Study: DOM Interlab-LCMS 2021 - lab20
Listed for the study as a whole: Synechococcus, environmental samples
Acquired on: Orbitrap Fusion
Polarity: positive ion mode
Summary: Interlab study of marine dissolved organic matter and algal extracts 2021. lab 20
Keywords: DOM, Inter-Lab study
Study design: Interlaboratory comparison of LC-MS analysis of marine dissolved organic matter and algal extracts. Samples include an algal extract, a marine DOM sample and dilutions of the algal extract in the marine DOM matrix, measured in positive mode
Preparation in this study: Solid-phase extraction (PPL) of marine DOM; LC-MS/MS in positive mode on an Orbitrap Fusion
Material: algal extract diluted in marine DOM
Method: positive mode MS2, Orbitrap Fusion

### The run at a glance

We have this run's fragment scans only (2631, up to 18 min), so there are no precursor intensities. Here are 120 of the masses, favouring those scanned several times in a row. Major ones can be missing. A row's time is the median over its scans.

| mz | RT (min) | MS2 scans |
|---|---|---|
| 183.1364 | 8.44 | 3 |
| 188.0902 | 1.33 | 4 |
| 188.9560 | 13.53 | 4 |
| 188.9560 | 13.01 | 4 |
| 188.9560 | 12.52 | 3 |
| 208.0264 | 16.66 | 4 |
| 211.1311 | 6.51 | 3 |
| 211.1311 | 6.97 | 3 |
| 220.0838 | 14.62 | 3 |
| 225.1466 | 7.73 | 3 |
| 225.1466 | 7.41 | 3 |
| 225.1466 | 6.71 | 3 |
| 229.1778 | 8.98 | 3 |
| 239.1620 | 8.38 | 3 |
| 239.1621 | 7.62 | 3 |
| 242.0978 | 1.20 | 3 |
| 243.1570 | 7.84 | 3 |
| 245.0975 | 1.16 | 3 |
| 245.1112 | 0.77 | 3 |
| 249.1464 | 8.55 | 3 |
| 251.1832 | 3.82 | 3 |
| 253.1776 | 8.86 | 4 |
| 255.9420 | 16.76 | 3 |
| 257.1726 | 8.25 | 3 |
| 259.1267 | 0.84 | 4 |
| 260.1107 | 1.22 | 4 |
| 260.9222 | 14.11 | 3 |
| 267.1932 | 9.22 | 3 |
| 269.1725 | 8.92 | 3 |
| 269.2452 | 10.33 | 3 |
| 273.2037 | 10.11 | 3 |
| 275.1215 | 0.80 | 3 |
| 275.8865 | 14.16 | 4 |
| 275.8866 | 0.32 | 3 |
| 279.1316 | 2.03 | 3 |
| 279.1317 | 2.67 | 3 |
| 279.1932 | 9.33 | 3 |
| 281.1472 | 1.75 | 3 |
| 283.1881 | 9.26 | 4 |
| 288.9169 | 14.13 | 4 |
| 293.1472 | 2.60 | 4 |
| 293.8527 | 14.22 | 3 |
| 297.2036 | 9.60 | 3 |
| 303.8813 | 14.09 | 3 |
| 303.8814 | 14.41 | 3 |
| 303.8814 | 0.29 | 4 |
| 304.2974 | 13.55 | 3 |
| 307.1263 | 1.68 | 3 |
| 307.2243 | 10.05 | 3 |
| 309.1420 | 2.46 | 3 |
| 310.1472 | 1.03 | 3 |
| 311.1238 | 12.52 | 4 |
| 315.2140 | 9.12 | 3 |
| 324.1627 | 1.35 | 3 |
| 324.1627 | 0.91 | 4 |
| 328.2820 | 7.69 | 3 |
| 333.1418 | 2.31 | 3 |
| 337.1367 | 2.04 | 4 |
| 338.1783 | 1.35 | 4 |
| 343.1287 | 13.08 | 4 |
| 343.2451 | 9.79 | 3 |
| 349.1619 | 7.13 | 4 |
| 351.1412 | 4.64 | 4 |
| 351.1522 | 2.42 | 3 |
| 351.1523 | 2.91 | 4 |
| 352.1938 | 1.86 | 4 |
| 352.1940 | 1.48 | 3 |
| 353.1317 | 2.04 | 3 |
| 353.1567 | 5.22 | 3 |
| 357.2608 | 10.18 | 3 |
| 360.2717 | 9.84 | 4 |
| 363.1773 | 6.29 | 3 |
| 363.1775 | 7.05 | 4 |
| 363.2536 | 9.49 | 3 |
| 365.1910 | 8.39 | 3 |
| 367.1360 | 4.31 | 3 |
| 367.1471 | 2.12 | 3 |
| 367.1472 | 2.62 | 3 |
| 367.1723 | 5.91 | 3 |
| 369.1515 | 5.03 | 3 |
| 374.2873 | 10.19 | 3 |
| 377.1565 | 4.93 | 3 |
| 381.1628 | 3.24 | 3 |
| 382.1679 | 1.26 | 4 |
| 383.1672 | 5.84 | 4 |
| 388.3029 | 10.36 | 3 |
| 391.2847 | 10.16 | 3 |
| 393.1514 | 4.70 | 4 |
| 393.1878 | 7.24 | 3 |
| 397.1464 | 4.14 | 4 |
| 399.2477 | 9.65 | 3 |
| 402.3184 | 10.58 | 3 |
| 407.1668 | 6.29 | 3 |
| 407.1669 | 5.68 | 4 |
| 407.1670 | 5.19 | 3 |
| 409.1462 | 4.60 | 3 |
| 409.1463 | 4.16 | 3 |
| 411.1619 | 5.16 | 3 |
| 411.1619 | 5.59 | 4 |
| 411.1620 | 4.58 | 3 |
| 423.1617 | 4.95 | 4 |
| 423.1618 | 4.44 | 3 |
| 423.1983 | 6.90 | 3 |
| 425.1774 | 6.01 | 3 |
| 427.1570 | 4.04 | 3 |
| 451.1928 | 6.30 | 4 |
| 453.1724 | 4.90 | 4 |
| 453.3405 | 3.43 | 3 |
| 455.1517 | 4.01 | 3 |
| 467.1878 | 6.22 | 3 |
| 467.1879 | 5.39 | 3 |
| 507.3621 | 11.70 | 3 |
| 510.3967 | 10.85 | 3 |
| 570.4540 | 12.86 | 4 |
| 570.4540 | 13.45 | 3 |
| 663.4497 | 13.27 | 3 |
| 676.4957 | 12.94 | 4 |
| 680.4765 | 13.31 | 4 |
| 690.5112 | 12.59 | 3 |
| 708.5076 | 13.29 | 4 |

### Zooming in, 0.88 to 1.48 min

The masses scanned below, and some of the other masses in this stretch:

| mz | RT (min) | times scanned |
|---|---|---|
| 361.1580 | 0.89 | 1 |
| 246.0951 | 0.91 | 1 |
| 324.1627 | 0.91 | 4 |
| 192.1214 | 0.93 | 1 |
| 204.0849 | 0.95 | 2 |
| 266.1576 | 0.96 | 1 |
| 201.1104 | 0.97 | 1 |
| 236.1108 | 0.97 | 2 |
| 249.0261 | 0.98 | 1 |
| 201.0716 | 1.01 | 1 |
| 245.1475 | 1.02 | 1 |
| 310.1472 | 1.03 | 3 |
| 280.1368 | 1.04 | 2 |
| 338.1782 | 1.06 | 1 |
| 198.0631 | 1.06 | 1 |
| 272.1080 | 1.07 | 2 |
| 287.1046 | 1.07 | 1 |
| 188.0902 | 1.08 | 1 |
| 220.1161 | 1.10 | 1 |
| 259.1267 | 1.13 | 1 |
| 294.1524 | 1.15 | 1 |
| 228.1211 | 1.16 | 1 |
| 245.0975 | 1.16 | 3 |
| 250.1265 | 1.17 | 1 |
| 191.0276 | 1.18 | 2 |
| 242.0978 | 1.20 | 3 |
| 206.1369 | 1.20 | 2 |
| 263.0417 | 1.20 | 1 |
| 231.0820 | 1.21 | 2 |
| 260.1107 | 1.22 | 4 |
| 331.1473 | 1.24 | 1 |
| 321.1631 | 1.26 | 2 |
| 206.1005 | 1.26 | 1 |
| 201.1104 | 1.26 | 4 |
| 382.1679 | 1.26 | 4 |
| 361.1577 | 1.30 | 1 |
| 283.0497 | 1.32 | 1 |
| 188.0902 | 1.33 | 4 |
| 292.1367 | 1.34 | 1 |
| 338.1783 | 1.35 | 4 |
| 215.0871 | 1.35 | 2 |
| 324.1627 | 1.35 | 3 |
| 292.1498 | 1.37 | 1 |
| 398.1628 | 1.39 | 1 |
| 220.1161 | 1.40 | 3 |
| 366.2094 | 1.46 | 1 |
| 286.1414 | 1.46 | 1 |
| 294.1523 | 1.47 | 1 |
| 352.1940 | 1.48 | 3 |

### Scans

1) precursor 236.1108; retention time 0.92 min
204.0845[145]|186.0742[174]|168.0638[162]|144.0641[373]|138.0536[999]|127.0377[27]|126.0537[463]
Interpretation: [M+H]+ of C9H17NO6; probably Methyl 2-acetamido-2-deoxy-glucopyranoside, COC1OC(CO)C(O)C(O)C1NC(C)=O or a near isomer. Confidence 0.75. Likely class: Organooxygen compounds.
Annotated peaks:
126.0537 C6H8NO2+
138.0536 C7H8NO2+
144.0641 C6H10NO3+ (C3H8O3 lost)
168.0638 C8H10NO3+
186.0742 C8H12NO4+
204.0845 C8H14NO5+ (CH4O lost)

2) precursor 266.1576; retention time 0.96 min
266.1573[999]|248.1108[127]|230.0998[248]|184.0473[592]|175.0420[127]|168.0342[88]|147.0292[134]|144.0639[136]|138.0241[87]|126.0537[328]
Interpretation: No confident formula. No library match.

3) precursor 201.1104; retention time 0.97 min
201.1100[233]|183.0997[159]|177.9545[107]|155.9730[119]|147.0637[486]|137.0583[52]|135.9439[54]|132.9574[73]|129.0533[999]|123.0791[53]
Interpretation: Likely formula C10H16O4 ([M+H]+, ion C10H17O4+). Confidence 0.84.
Annotated peaks:
123.0791 C8H11O+ (C2H6O3 lost)
129.0533 C6H9O3+ (C4H8O lost)
137.0583 C8H9O2+
147.0637 C6H11O4+ (C4H6 lost)
183.0997 C10H15O3+ (H2O lost)
201.1100 C10H17O4+ (precursor)

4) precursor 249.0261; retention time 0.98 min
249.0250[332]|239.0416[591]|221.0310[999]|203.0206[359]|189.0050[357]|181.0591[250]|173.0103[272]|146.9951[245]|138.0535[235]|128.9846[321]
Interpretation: Reads as metal adduct ion. Confidence 0.52.

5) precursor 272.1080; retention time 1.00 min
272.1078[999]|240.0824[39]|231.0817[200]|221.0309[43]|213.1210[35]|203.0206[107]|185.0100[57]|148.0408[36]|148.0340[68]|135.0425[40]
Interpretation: Best ion formula, uncertain: C10H19NNaO6+. This ion alone may not settle the call.

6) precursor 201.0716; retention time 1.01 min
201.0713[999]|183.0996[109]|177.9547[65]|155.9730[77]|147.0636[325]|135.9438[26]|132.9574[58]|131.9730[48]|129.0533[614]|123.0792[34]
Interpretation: By mass alone: 147.0636 C6H11O4+, 129.0533 C6H9O3+. No confident formula. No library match.

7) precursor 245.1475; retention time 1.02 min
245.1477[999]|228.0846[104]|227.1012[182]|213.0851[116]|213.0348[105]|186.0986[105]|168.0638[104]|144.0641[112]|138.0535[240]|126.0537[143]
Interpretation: Best ion formula, uncertain: C11H21N2O4+. This scan alone may not settle the call.

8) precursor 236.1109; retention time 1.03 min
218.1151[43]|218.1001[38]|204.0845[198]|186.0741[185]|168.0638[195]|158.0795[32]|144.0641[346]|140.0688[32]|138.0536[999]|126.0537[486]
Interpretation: [M+H]+ of C9H17NO6; probably Methyl 2-acetamido-2-deoxy-glucopyranoside, COC1OC(CO)C(O)C(O)C1NC(C)=O or a near isomer. Confidence 0.74.
Annotated peaks:
126.0537 C6H8NO2+
138.0536 C7H8NO2+
144.0641 C6H10NO3+ (C3H8O3 lost)
168.0638 C8H10NO3+
186.0741 C8H12NO4+
204.0845 C8H14NO5+ (CH4O lost)

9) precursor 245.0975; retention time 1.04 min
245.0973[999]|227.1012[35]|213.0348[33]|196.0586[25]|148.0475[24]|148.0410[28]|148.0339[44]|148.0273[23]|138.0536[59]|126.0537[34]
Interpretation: By mass alone: 138.0536 C7H8NO2+. No confident formula. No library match.

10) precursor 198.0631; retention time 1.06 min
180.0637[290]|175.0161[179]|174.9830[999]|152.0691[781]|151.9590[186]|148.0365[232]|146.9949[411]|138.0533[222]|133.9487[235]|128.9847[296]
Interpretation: By mass alone: 152.0691 C8H10NO2+, 138.0533 C7H8NO2+. No confident formula. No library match.

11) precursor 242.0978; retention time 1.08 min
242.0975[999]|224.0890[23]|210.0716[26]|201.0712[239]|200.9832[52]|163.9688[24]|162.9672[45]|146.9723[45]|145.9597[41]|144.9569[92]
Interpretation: The ion is C9H17NNaO5+. This ion alone may not settle the call.

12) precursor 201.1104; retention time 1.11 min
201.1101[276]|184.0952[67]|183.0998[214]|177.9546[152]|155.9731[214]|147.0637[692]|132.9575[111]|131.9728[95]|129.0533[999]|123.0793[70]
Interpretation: Likely formula C10H16O4 ([M+H]+, ion C10H17O4+). Confidence 0.85.
Annotated peaks:
123.0793 C8H11O+ (C2H6O3 lost)
129.0533 C6H9O3+ (C4H8O lost)
147.0637 C6H11O4+ (C4H6 lost)
183.0998 C10H15O3+ (H2O lost)
201.1101 C10H17O4+ (precursor)

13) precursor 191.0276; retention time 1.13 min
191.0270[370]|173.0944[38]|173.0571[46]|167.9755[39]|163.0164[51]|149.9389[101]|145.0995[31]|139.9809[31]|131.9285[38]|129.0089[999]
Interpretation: Reads as calcium adduct ion (CaC5H13NO2S+). Confidence 0.51.

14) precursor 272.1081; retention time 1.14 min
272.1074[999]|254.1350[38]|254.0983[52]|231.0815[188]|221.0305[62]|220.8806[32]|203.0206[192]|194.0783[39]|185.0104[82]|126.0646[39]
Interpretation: The ion is C10H19NNaO6+. This ion alone may not settle the call.

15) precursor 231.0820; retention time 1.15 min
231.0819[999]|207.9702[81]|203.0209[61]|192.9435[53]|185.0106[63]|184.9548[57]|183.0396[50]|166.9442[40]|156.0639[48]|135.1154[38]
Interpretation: Best ion formula, uncertain: C8H16NaO6+. This spectrum alone may not be enough to confirm it.

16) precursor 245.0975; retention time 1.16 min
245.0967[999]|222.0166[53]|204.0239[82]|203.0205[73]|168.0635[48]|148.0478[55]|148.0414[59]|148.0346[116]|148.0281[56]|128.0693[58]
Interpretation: By mass alone: 168.0635 C8H10NO3+. No confident formula. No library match.

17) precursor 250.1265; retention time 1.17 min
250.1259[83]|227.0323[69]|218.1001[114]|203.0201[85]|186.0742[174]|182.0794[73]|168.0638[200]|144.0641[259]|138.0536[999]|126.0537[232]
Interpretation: Likely formula C10H19NO6 ([M+H]+, ion C10H20NO6+). Confidence 0.85. Likely class: Organooxygen compounds.
Annotated peaks:
126.0537 C6H8NO2+
138.0536 C7H8NO2+
144.0641 C6H10NO3+
168.0638 C8H10NO3+
182.0794 C9H12NO3+
186.0742 C8H12NO4+
218.1001 C9H16NO5+ (CH4O lost)
250.1259 C10H20NO6+ (precursor)

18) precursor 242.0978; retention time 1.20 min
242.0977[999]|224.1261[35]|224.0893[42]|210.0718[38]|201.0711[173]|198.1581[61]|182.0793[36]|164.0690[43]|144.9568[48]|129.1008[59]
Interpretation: The ion is C9H17NNaO5+. This ion alone may not settle the call.

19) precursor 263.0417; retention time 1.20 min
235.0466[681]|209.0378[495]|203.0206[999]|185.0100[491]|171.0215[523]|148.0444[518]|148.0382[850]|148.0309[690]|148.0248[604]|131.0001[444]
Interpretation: Precursor loses CO to 235.0466, C2H4O2 to 203.0206, C5H8O4 to 131.0001. No confident formula. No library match.

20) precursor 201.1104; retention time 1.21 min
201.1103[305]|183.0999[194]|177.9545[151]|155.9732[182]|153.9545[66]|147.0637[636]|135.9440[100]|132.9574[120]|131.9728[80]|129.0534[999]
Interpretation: Likely formula C10H16O4 ([M+H]+, ion C10H17O4+). Confidence 0.84.
Annotated peaks:
129.0534 C6H9O3+ (C4H8O lost)
147.0637 C6H11O4+ (C4H6 lost)
183.0999 C10H15O3+ (H2O lost)
201.1103 C10H17O4+ (precursor)

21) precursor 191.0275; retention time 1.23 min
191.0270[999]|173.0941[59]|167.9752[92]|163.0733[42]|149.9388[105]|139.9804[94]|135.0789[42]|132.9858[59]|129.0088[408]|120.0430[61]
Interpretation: Reads as calcium adduct ion (CaC5H13NO2S+). Confidence 0.51.

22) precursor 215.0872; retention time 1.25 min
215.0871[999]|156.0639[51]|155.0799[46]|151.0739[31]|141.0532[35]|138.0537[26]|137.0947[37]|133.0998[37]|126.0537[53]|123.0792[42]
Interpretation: Best ion formula, uncertain: C8H16NaO5+. This spectrum alone may not be enough to confirm it.

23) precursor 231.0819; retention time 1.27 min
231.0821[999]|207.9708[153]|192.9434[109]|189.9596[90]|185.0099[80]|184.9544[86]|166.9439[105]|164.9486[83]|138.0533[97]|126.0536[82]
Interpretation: Best ion formula, uncertain: C8H16NaO6+. This spectrum alone may not be enough to confirm it.

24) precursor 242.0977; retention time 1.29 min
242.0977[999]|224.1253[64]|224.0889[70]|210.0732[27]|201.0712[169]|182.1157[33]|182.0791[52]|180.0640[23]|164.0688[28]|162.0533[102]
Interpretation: The ion is C9H17NNaO5+. This ion alone may not settle the call.

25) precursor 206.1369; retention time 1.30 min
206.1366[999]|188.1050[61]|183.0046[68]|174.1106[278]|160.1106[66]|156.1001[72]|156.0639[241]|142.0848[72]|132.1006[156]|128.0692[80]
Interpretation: Likely formula C9H19NO4 ([M+H]+, ion C9H20NO4+).

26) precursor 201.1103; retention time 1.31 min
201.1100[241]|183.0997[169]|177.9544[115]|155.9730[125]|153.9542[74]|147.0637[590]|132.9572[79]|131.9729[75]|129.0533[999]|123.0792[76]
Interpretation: Likely formula C10H16O4 ([M+H]+, ion C10H17O4+). Confidence 0.84.
Annotated peaks:
123.0792 C8H11O+ (C2H6O3 lost)
129.0533 C6H9O3+ (C4H8O lost)
147.0637 C6H11O4+ (C4H6 lost)
183.0997 C10H15O3+ (H2O lost)
201.1100 C10H17O4+ (precursor)

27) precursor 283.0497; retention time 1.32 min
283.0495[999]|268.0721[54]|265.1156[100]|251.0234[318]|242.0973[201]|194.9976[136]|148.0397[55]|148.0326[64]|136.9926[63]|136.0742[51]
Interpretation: Precursor loses CH4O to 251.0234, C6H10O4 to 136.9926. By mass alone: 136.0742 C8H10NO+. No confident formula. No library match.

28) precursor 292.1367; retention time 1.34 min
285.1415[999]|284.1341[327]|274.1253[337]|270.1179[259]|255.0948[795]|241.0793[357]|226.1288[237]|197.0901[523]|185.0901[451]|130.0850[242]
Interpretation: Best ion formula, uncertain: C12H22NO7+. This spectrum alone may not be enough to confirm it.

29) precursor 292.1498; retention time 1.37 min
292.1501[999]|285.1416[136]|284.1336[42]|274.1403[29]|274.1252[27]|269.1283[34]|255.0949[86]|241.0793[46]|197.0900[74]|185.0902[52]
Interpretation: No confident formula. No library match.

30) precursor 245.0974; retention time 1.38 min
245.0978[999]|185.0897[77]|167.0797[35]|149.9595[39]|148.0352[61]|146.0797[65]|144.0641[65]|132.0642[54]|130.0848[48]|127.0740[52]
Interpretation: By mass alone: 167.0797 C8H11N2O2+. No confident formula. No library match.

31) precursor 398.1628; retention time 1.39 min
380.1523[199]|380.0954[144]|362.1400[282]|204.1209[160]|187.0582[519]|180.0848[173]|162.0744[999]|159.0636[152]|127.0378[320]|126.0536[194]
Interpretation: Best ion formula, uncertain: C15H28NO11+. Confidence 0.64.
Annotated peaks:
126.0536 C6H8NO2+
127.0378 C6H7O3+
159.0636 C7H11O4+
162.0744 C6H12NO4+
180.0848 C6H14NO5+
187.0582 C8H11O5+
204.1209 C9H18NO4+
362.1400 C15H24NO9+ (2 H2O lost)
380.1523 C15H26NO10+ (H2O lost)

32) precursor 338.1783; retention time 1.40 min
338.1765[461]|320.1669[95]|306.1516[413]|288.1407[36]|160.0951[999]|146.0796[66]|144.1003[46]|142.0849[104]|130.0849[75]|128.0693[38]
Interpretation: The ion is C14H28NO8+. This scan alone may not settle the call. Confidence 0.94.
Annotated peaks:
130.0849 C6H12NO2+
142.0849 C7H12NO2+
144.1003 C7H14NO2+
146.0796 C6H12NO3+
160.0951 C7H14NO3+
306.1516 C13H24NO7+ (CH4O lost)
320.1669 C14H26NO7+ (H2O lost)
338.1765 C14H28NO8+ (precursor)

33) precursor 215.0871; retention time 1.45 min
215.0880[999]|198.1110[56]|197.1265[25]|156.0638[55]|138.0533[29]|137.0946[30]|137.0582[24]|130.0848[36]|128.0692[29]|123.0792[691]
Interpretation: By mass alone: 156.0638 C7H10NO3+. No confident formula. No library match.

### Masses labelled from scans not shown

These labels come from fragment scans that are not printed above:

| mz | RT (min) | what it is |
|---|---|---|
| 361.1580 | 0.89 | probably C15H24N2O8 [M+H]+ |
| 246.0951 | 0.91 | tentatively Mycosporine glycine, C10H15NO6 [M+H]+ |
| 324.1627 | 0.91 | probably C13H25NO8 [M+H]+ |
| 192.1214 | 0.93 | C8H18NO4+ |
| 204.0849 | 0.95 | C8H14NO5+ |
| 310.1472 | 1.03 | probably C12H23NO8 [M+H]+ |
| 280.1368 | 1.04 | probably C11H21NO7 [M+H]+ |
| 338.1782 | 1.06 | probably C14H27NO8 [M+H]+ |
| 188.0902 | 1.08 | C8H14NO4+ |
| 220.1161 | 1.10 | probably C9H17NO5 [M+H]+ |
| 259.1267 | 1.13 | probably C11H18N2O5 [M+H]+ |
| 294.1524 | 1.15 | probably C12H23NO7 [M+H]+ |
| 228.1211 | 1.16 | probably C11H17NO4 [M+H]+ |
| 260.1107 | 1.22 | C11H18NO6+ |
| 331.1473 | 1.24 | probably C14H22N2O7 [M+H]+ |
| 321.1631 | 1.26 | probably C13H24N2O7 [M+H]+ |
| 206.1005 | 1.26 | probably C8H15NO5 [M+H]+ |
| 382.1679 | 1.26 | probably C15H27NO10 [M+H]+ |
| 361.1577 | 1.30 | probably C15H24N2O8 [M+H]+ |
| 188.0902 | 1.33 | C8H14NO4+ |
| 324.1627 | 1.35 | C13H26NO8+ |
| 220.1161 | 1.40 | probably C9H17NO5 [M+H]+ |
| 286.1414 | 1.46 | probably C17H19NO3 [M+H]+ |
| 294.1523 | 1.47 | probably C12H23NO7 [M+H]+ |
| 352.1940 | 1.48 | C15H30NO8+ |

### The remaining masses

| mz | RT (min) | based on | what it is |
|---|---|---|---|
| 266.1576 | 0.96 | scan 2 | unknown |
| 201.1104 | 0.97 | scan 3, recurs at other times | probably C10H16O4 [M+H]+ (perhaps background, or a peak's tail) |
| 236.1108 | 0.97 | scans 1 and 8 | likely Methyl 2-acetamido-2-deoxy-glucopyranoside or an isomer, C9H17NO6 [M+H]+ |
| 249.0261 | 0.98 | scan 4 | probably a metal adduct ion |
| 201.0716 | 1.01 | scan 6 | unknown |
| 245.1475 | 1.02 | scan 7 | tentatively C11H21N2O4+ |
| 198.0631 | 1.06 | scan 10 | unknown |
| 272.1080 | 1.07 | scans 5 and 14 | tentatively C10H19NNaO6+ |
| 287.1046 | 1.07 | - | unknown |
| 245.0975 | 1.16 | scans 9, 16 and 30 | unknown |
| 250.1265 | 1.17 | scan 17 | probably C10H19NO6 [M+H]+ |
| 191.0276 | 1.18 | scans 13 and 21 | probably a calcium adduct ion |
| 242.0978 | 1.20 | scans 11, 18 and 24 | probably C9H17NNaO5+ |
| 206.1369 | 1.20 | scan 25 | probably C9H19NO4 [M+H]+ |
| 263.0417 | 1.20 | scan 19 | unknown |
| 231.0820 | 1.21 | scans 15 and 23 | tentatively C8H16NaO6+ |
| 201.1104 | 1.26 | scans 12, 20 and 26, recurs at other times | probably C10H16O4 [M+H]+ (perhaps background, or a peak's tail) |
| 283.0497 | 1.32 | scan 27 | unknown |
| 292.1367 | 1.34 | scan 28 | tentatively C12H22NO7+ |
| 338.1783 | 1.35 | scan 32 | probably C14H28NO8+ |
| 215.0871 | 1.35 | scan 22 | tentatively C8H16NaO5+ |
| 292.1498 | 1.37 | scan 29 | unknown |
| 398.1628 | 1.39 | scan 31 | tentatively C15H28NO11+ |
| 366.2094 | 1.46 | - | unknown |